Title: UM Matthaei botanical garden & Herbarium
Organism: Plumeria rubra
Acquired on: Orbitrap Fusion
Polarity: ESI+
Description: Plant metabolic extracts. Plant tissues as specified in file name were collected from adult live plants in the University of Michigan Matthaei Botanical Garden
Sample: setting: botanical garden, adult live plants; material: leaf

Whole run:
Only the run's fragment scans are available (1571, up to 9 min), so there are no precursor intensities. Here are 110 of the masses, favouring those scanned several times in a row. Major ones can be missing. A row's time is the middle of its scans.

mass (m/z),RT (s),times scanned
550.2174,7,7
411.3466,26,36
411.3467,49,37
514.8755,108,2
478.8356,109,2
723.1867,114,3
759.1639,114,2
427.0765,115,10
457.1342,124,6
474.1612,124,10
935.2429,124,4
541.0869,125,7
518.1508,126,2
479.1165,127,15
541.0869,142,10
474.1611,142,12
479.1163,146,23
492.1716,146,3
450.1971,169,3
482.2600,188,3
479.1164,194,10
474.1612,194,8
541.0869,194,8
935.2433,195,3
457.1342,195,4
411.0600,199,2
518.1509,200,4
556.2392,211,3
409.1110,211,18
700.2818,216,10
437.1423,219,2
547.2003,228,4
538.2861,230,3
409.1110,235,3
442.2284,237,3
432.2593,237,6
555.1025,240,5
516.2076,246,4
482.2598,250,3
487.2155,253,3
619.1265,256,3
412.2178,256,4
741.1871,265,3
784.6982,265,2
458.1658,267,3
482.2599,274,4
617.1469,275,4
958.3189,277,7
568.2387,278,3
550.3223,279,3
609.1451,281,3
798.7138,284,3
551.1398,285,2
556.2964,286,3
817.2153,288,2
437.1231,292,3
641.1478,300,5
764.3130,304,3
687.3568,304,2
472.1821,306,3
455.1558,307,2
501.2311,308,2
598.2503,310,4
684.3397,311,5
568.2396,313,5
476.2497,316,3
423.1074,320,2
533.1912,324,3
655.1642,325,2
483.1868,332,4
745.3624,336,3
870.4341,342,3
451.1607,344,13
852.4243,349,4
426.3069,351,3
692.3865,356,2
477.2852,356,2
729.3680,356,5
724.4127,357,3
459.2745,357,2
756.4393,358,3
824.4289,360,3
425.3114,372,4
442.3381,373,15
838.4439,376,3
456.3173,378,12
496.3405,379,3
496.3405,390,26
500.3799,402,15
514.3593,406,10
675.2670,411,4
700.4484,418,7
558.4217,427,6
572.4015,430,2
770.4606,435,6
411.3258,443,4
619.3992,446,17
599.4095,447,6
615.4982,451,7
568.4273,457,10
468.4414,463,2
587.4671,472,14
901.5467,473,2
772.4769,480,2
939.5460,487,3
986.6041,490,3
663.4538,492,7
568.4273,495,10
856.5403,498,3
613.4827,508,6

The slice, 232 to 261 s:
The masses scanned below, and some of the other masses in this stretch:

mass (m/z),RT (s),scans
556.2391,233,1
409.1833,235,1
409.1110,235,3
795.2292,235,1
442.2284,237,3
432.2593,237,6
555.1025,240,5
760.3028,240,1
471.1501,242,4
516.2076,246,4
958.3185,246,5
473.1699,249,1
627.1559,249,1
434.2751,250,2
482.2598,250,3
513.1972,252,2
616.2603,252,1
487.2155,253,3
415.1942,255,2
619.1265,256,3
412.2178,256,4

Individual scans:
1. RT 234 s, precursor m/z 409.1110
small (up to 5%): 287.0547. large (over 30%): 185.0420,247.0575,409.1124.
C17H22NaO10+; most likely C17H22O10 as [M+Na]+. No structure assigned. Confidence 0.97.
Peak assignments:
- 185.0420: C6H10NaO5+
- 247.0575: C11H12NaO5+
- 287.0547: C15H11O6+
- 409.1124: precursor

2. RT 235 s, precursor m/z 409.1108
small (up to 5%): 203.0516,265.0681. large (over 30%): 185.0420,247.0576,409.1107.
Tentatively Sinapoylhexoside, COc1cc(C=CC(=O)OC2OC(CO)C(O)C(O)C2O)cc(OC)c1O or a related isomer (C17H22O10, [M+Na]+). Confidence 0.64.
Peak assignments:
- 185.0420: C6H10NaO5+
- 247.0576: C11H12NaO5+
- 409.1107: precursor
Structure candidates for C17H22O10 [M+Na]+, most likely first:
- 13% Sinapoylhexoside, COc1cc(C=CC(=O)OC2OC(CO)C(O)C(O)C2O)cc(OC)c1O
- 7% Sinapic acid O-glucoside, COc1cc(C=CC(=O)O)cc(OC)c1OC1OC(CO)C(O)C(O)C1O
- 80% none of these

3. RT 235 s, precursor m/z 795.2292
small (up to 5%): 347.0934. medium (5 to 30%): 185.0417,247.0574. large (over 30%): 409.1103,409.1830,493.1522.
Best ion formula, uncertain: C34H44NaO20+. Confidence 0.56.
Peak assignments:
- 185.0417: C6H10NaO5+
- 247.0574: C11H12NaO5+
- 409.1103: C17H22NaO10+
- 409.1830: C19H30NaO8+
- 493.1522: C18H30NaO14+

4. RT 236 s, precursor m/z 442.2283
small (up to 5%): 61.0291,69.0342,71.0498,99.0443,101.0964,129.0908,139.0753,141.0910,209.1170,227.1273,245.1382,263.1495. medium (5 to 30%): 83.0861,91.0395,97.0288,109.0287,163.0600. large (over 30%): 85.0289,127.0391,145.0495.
C18H36NO11+; most likely C18H32O11 as [M+NH4]+. No structure assigned. Confidence 0.99. Likely class: Fatty Acyls.
Peak assignments:
- 69.0342: C4H5O+
- 71.0498: C4H7O+
- 83.0861: C6H11+
- 85.0289: C4H5O2+
- 91.0395: C3H7O3+
- 97.0288: C5H5O2+
- 109.0287: C6H5O2+
- 127.0391: C6H7O3+
- 139.0753: C8H11O2+
- 145.0495: C6H9O4+
- 163.0600: C6H11O5+

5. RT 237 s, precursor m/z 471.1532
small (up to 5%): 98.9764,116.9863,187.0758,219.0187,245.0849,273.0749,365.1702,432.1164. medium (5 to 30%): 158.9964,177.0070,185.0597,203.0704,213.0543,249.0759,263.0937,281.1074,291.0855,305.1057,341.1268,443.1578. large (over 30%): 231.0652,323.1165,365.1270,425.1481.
Neutral losses: CO to 443.1578, CH2O2 to 425.1481.

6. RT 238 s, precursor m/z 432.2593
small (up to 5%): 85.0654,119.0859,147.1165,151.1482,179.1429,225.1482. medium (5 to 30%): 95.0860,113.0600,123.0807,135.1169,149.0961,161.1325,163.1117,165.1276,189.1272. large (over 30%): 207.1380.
C21H38NO8+; most likely C21H34O8 as [M+NH4]+. No structure assigned. Confidence 0.95.
Peak assignments:
- 95.0860: C7H11+
- 113.0600: C6H9O2+
- 119.0859: C9H11+
- 123.0807: C8H11O+
- 135.1169: C10H15+
- 149.0961: C10H13O+
- 161.1325: C12H17+
- 163.1117: C11H15O+
- 165.1276: C11H17O+
- 189.1272: C13H17O+
- 207.1380: C13H19O2+
- 225.1482: C13H21O3+

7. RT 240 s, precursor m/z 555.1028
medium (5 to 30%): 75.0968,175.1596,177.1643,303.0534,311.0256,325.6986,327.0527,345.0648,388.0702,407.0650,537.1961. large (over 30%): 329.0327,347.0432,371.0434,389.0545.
Candidate ion formulas, none certain: C21H23N4O12S+, score 0.28.

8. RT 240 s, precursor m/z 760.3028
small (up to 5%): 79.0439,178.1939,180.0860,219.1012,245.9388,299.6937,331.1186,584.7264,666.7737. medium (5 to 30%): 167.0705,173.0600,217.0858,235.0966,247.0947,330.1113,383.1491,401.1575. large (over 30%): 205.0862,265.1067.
Neutral formula C34H46O18 ([M+NH4]+); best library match Eleutheroside E, SMILES COc1cc(C2OCC3C(c4cc(OC)c(OC5OC(CO)C(O)C(O)C5O)c(OC)c4)OCC23)cc(OC)c1OC1OC(CO)C(O)C(O)C1O. Isomers are not excluded. Compound class: Lignans, neolignans and related compounds / Lignan glycosides.
Peak assignments:
- 167.0705: C9H11O3+
- 173.0600: C11H9O2+
- 205.0862: C12H13O3+
- 217.0858: C13H13O3+
- 219.1012: C13H15O3+
- 235.0966: C13H15O4+
- 265.1067: C14H17O5+
- 331.1186: C18H19O6+
- 383.1491: C22H23O6+

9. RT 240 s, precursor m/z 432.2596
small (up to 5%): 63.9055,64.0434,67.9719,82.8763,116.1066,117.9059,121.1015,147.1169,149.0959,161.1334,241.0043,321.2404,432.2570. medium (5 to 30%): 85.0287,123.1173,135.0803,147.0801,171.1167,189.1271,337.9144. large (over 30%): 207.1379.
C21H38NO8+; most likely C21H34O8 as [M+NH4]+. No structure assigned. Confidence 0.74.
Peak assignments:
- 85.0287: C4H5O2+
- 123.1173: C9H15+
- 135.0803: C9H11O+
- 147.0801: C10H11O+
- 147.1169: C11H15+
- 149.0959: C10H13O+
- 171.1167: C13H15+
- 189.1271: C13H17O+
- 207.1379: C13H19O2+
- 432.2570: precursor

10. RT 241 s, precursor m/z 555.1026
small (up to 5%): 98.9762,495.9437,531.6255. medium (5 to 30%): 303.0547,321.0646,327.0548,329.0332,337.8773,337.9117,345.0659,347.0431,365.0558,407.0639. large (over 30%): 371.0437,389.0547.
Candidate ion formulas, none certain: C21H23N4O12S+, score 0.13.

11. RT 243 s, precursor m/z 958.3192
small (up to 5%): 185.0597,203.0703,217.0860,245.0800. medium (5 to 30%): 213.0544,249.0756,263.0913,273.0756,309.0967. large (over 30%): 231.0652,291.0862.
Best ion formula, uncertain: C42H56NO24+. Another ion of the same compound would help confirm this. Confidence 0.72.
Peak assignments:
- 203.0703: C12H11O3+
- 213.0544: C13H9O3+
- 231.0652: C13H11O4+
- 249.0756: C13H13O5+
- 263.0913: C14H15O5+
- 273.0756: C15H13O5+
- 291.0862: C15H15O6+
- 309.0967: C15H17O7+

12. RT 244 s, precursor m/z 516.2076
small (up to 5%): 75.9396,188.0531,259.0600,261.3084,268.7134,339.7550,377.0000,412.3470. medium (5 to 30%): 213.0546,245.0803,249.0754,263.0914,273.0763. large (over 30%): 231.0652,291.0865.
C23H34NO12+; most likely C23H30O12 as [M+NH4]+. No structure assigned. Confidence 0.75.
Peak assignments:
- 213.0546: C13H9O3+
- 231.0652: C13H11O4+
- 245.0803: C14H13O4+
- 249.0754: C13H13O5+
- 259.0600: C14H11O5+
- 263.0914: C14H15O5+
- 273.0763: C15H13O5+
- 291.0865: C15H15O6+
Structure candidates for C23H30O12 [M+NH4]+, most likely first:
- 20% CCOC(=O)CCc1cc2c(CCOC(C)=O)coc2c(O)c1OC1OC(CO)C(O)C(O)C1O (in silico)
- 80% none of these

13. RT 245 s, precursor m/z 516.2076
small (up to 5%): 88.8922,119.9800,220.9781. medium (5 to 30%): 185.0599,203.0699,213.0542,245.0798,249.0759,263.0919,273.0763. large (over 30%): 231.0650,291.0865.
C23H34NO12+; most likely C23H30O12 as [M+NH4]+. No structure assigned. Confidence 0.75.
Peak assignments:
- 185.0599: C12H9O2+
- 203.0699: C12H11O3+
- 213.0542: C13H9O3+
- 231.0650: C13H11O4+
- 249.0759: C13H13O5+
- 263.0919: C14H15O5+
- 273.0763: C15H13O5+
- 291.0865: C15H15O6+
Structure candidates for C23H30O12 [M+NH4]+, most likely first:
- 20% CCOC(=O)CCc1cc2c(CCOC(C)=O)coc2c(O)c1OC1OC(CO)C(O)C(O)C1O (in silico)
- 80% none of these

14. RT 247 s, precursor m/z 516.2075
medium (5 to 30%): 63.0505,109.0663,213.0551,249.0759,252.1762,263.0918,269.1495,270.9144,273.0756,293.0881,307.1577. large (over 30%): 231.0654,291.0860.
C23H34NO12+; most likely C23H30O12 as [M+NH4]+. No structure assigned. Confidence 0.74.
Peak assignments:
- 213.0551: C13H9O3+
- 231.0654: C13H11O4+
- 249.0759: C13H13O5+
- 263.0918: C14H15O5+
- 273.0756: C15H13O5+
- 291.0860: C15H15O6+
Structure candidates for C23H30O12 [M+NH4]+, most likely first:
- 20% CCOC(=O)CCc1cc2c(CCOC(C)=O)coc2c(O)c1OC1OC(CO)C(O)C(O)C1O (in silico)
- 80% none of these

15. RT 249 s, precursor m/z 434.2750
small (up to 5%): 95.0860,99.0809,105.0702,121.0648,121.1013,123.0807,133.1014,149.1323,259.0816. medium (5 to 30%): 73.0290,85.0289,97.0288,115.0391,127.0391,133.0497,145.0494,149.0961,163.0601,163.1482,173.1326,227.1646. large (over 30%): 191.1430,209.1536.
Best ion formula, uncertain: C21H40NO8+. Confidence 0.69.
Peak assignments:
- 73.0290: C3H5O2+
- 85.0289: C4H5O2+
- 97.0288: C5H5O2+
- 105.0702: C8H9+
- 115.0391: C5H7O3+
- 121.0648: C8H9O+
- 127.0391: C6H7O3+
- 133.0497: C5H9O4+
- 145.0494: C6H9O4+
- 149.0961: C10H13O+
- 163.0601: C6H11O5+
- 163.1482: C12H19+
- 173.1326: C13H17+
- 191.1430: C13H19O+
- 209.1536: C13H21O2+
- 227.1646: C13H23O3+

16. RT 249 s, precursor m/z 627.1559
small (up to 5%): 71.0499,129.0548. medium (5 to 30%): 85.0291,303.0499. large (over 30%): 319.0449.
Ion formula C27H31O17+; adduct and structure open. Confidence 1.00. Likely class: Flavonoids.
Peak assignments:
- 85.0291: C4H5O2+
- 303.0499: C15H11O7+
- 319.0449: C15H11O8+

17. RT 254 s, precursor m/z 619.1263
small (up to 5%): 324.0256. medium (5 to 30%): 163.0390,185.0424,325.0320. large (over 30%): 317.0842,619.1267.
Tentatively Quercetin 3-sambubioside, O=c1c(OC2OC(CO)C(O)C(O)C2OC2OCC(O)C(O)C2O)c(-c2ccc(O)c(O)c2)oc2cc(O)cc(O)c12 or a related isomer (C26H28O16, [M+Na]+). Confidence 0.52. Likely class: Flavonoids.
Peak assignments:
- 163.0390: C9H7O3+
- 185.0424: C6H10NaO5+
- 317.0842: C11H18NaO9+
- 325.0320: C15H10NaO7+
- 619.1267: precursor
Structure candidates for C26H28O16 [M+Na]+, most likely first:
- 29% Quercetin 3-sambubioside, O=c1c(OC2OC(CO)C(O)C(O)C2OC2OCC(O)C(O)C2O)c(-c2ccc(O)c(O)c2)oc2cc(O)cc(O)c12
- 5% Quercetin-3-O-vicianoside, O=c1c(OC2OC(COC3OCC(O)C(O)C3O)C(O)C(O)C2O)c(-c2ccc(O)c(O)c2)oc2cc(O)cc(O)c12
- 66% none of these

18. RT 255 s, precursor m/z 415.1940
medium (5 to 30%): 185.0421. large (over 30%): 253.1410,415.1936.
C18H32NaO9+; most likely C18H32O9 as [M+Na]+. No structure assigned. Confidence 0.79.
Peak assignments:
- 185.0421: C6H10NaO5+
- 253.1410: C12H22NaO4+
- 415.1936: precursor

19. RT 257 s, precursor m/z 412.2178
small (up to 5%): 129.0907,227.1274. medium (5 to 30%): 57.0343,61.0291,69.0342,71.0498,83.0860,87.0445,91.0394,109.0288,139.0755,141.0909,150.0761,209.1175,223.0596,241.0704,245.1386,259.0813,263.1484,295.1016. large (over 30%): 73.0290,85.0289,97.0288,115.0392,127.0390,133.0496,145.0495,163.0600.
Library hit: 3-Hexenylvicianoside; C17H30O10; [M+NH4]+; CCC=CCCOC1OC(COC2OCC(O)C(O)C2O)C(O)C(O)C1O. Isomers are not excluded. Belongs to Lipids and lipid-like molecules > Fatty Acyls.
Peak assignments:
- 57.0343: C3H5O+
- 61.0291: C2H5O2+
- 69.0342: C4H5O+
- 71.0498: C4H7O+
- 73.0290: C3H5O2+
- 83.0860: C6H11+
- 85.0289: C4H5O2+
- 91.0394: C3H7O3+
- 97.0288: C5H5O2+
- 109.0288: C6H5O2+
- 115.0392: C5H7O3+
- 127.0390: C6H7O3+
- 129.0907: C7H13O2+
- 133.0496: C5H9O4+
- 139.0755: C8H11O2+
- 141.0909: C8H13O2+
- 145.0495: C6H9O4+
- 150.0761: C5H12NO4+
- 163.0600: C6H11O5+
- 209.1175: C12H17O3+
- 223.0596: C11H11O5+
- 245.1386: C12H21O5+
- 263.1484: C12H23O6+

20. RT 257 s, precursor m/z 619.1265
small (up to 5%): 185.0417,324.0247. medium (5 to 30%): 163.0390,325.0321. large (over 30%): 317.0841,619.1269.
Tentatively Quercetin 3-sambubioside, O=c1c(OC2OC(CO)C(O)C(O)C2OC2OCC(O)C(O)C2O)c(-c2ccc(O)c(O)c2)oc2cc(O)cc(O)c12 or a related isomer (C26H28O16, [M+Na]+). Confidence 0.52. Likely class: Flavonoids.
Peak assignments:
- 163.0390: C9H7O3+
- 185.0417: C6H10NaO5+
- 317.0841: C11H18NaO9+
- 325.0321: C15H10NaO7+
- 619.1269: precursor
Structure candidates for C26H28O16 [M+Na]+, most likely first:
- 29% Quercetin 3-sambubioside, O=c1c(OC2OC(CO)C(O)C(O)C2OC2OCC(O)C(O)C2O)c(-c2ccc(O)c(O)c2)oc2cc(O)cc(O)c12
- 5% Quercetin-3-O-vicianoside, O=c1c(OC2OC(COC3OCC(O)C(O)C3O)C(O)C(O)C2O)c(-c2ccc(O)c(O)c2)oc2cc(O)cc(O)c12
- 66% none of these

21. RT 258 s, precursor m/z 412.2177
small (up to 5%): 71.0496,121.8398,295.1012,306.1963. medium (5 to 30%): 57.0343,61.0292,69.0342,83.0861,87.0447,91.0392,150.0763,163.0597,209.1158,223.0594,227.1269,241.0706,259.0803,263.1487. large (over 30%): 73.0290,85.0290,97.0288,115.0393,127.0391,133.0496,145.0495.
Tentatively CC(C)=CCCOC1OC(COC2OCC(O)(CO)C2O)C(O)C(O)C1O or a related isomer (C17H30O10, [M+NH4]+). Confidence 0.52. Likely class: Fatty Acyls.
Peak assignments:
- 57.0343: C3H5O+
- 61.0292: C2H5O2+
- 69.0342: C4H5O+
- 71.0496: C4H7O+
- 73.0290: C3H5O2+
- 83.0861: C6H11+
- 85.0290: C4H5O2+
- 87.0447: C4H7O2+
- 91.0392: C3H7O3+
- 97.0288: C5H5O2+
- 115.0393: C5H7O3+
- 127.0391: C6H7O3+
- 133.0496: C5H9O4+
- 145.0495: C6H9O4+
- 150.0763: C5H12NO4+
- 163.0597: C6H11O5+
- 223.0594: C11H11O5+
- 263.1487: C12H23O6+

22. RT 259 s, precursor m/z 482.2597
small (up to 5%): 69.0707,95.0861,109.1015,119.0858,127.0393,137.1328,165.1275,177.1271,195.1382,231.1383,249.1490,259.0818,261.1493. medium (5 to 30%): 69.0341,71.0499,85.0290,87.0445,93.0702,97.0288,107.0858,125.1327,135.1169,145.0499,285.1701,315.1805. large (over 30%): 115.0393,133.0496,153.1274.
C21H40NO11+; most likely C21H36O11 as [M+NH4]+. No structure assigned. Confidence 0.99.
Peak assignments:
- 69.0341: C4H5O+
- 71.0499: C4H7O+
- 85.0290: C4H5O2+
- 87.0445: C4H7O2+
- 93.0702: C7H9+
- 97.0288: C5H5O2+
- 107.0858: C8H11+
- 115.0393: C5H7O3+
- 119.0858: C9H11+
- 125.1327: C9H17+
- 133.0496: C5H9O4+
- 135.1169: C10H15+
- 145.0499: C6H9O4+
- 153.1274: C10H17O+
- 177.1271: C12H17O+
- 259.0818: C11H15O7+
- 285.1701: C15H25O5+
- 315.1805: C16H27O6+

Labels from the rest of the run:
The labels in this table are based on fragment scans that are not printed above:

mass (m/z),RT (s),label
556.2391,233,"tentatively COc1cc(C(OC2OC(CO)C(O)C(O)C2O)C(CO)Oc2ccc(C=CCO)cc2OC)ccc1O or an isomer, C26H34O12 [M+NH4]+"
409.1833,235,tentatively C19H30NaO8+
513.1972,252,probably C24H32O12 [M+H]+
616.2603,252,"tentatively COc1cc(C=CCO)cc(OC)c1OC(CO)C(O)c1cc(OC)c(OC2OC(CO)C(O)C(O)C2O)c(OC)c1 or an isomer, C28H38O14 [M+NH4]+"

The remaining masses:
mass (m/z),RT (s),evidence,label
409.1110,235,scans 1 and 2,"tentatively Sinapoylhexoside or an isomer, C17H22O10 [M+Na]+"
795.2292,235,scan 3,tentatively C34H44NaO20+
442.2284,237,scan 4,probably C18H32O11 [M+NH4]+
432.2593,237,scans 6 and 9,probably C21H34O8 [M+NH4]+
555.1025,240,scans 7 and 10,unknown
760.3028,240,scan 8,"putatively Eleutheroside E or an isomer, C34H46O18 [M+NH4]+"
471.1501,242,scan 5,unknown
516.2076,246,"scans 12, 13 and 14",probably C23H30O12 [M+NH4]+
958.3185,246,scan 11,tentatively C42H56NO24+
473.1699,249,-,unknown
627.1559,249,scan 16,C27H31O17+
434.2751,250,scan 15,tentatively C21H40NO8+
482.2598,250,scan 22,probably C21H36O11 [M+NH4]+
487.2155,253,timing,probably [M+Na]+ of the molecule that gives 482.2598 (C21H36O11)
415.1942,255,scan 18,probably C18H32O9 [M+Na]+
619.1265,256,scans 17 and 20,"tentatively Quercetin 3-sambubioside or an isomer, C26H28O16 [M+Na]+"
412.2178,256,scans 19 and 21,"putatively 3-Hexenylvicianoside or an isomer, C17H30O10 [M+NH4]+"

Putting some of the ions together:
- At 250 s, 2 masses probably come from one molecule, C21H36O11: 482.2598 [M+NH4]+ and 487.2155 [M+Na]+.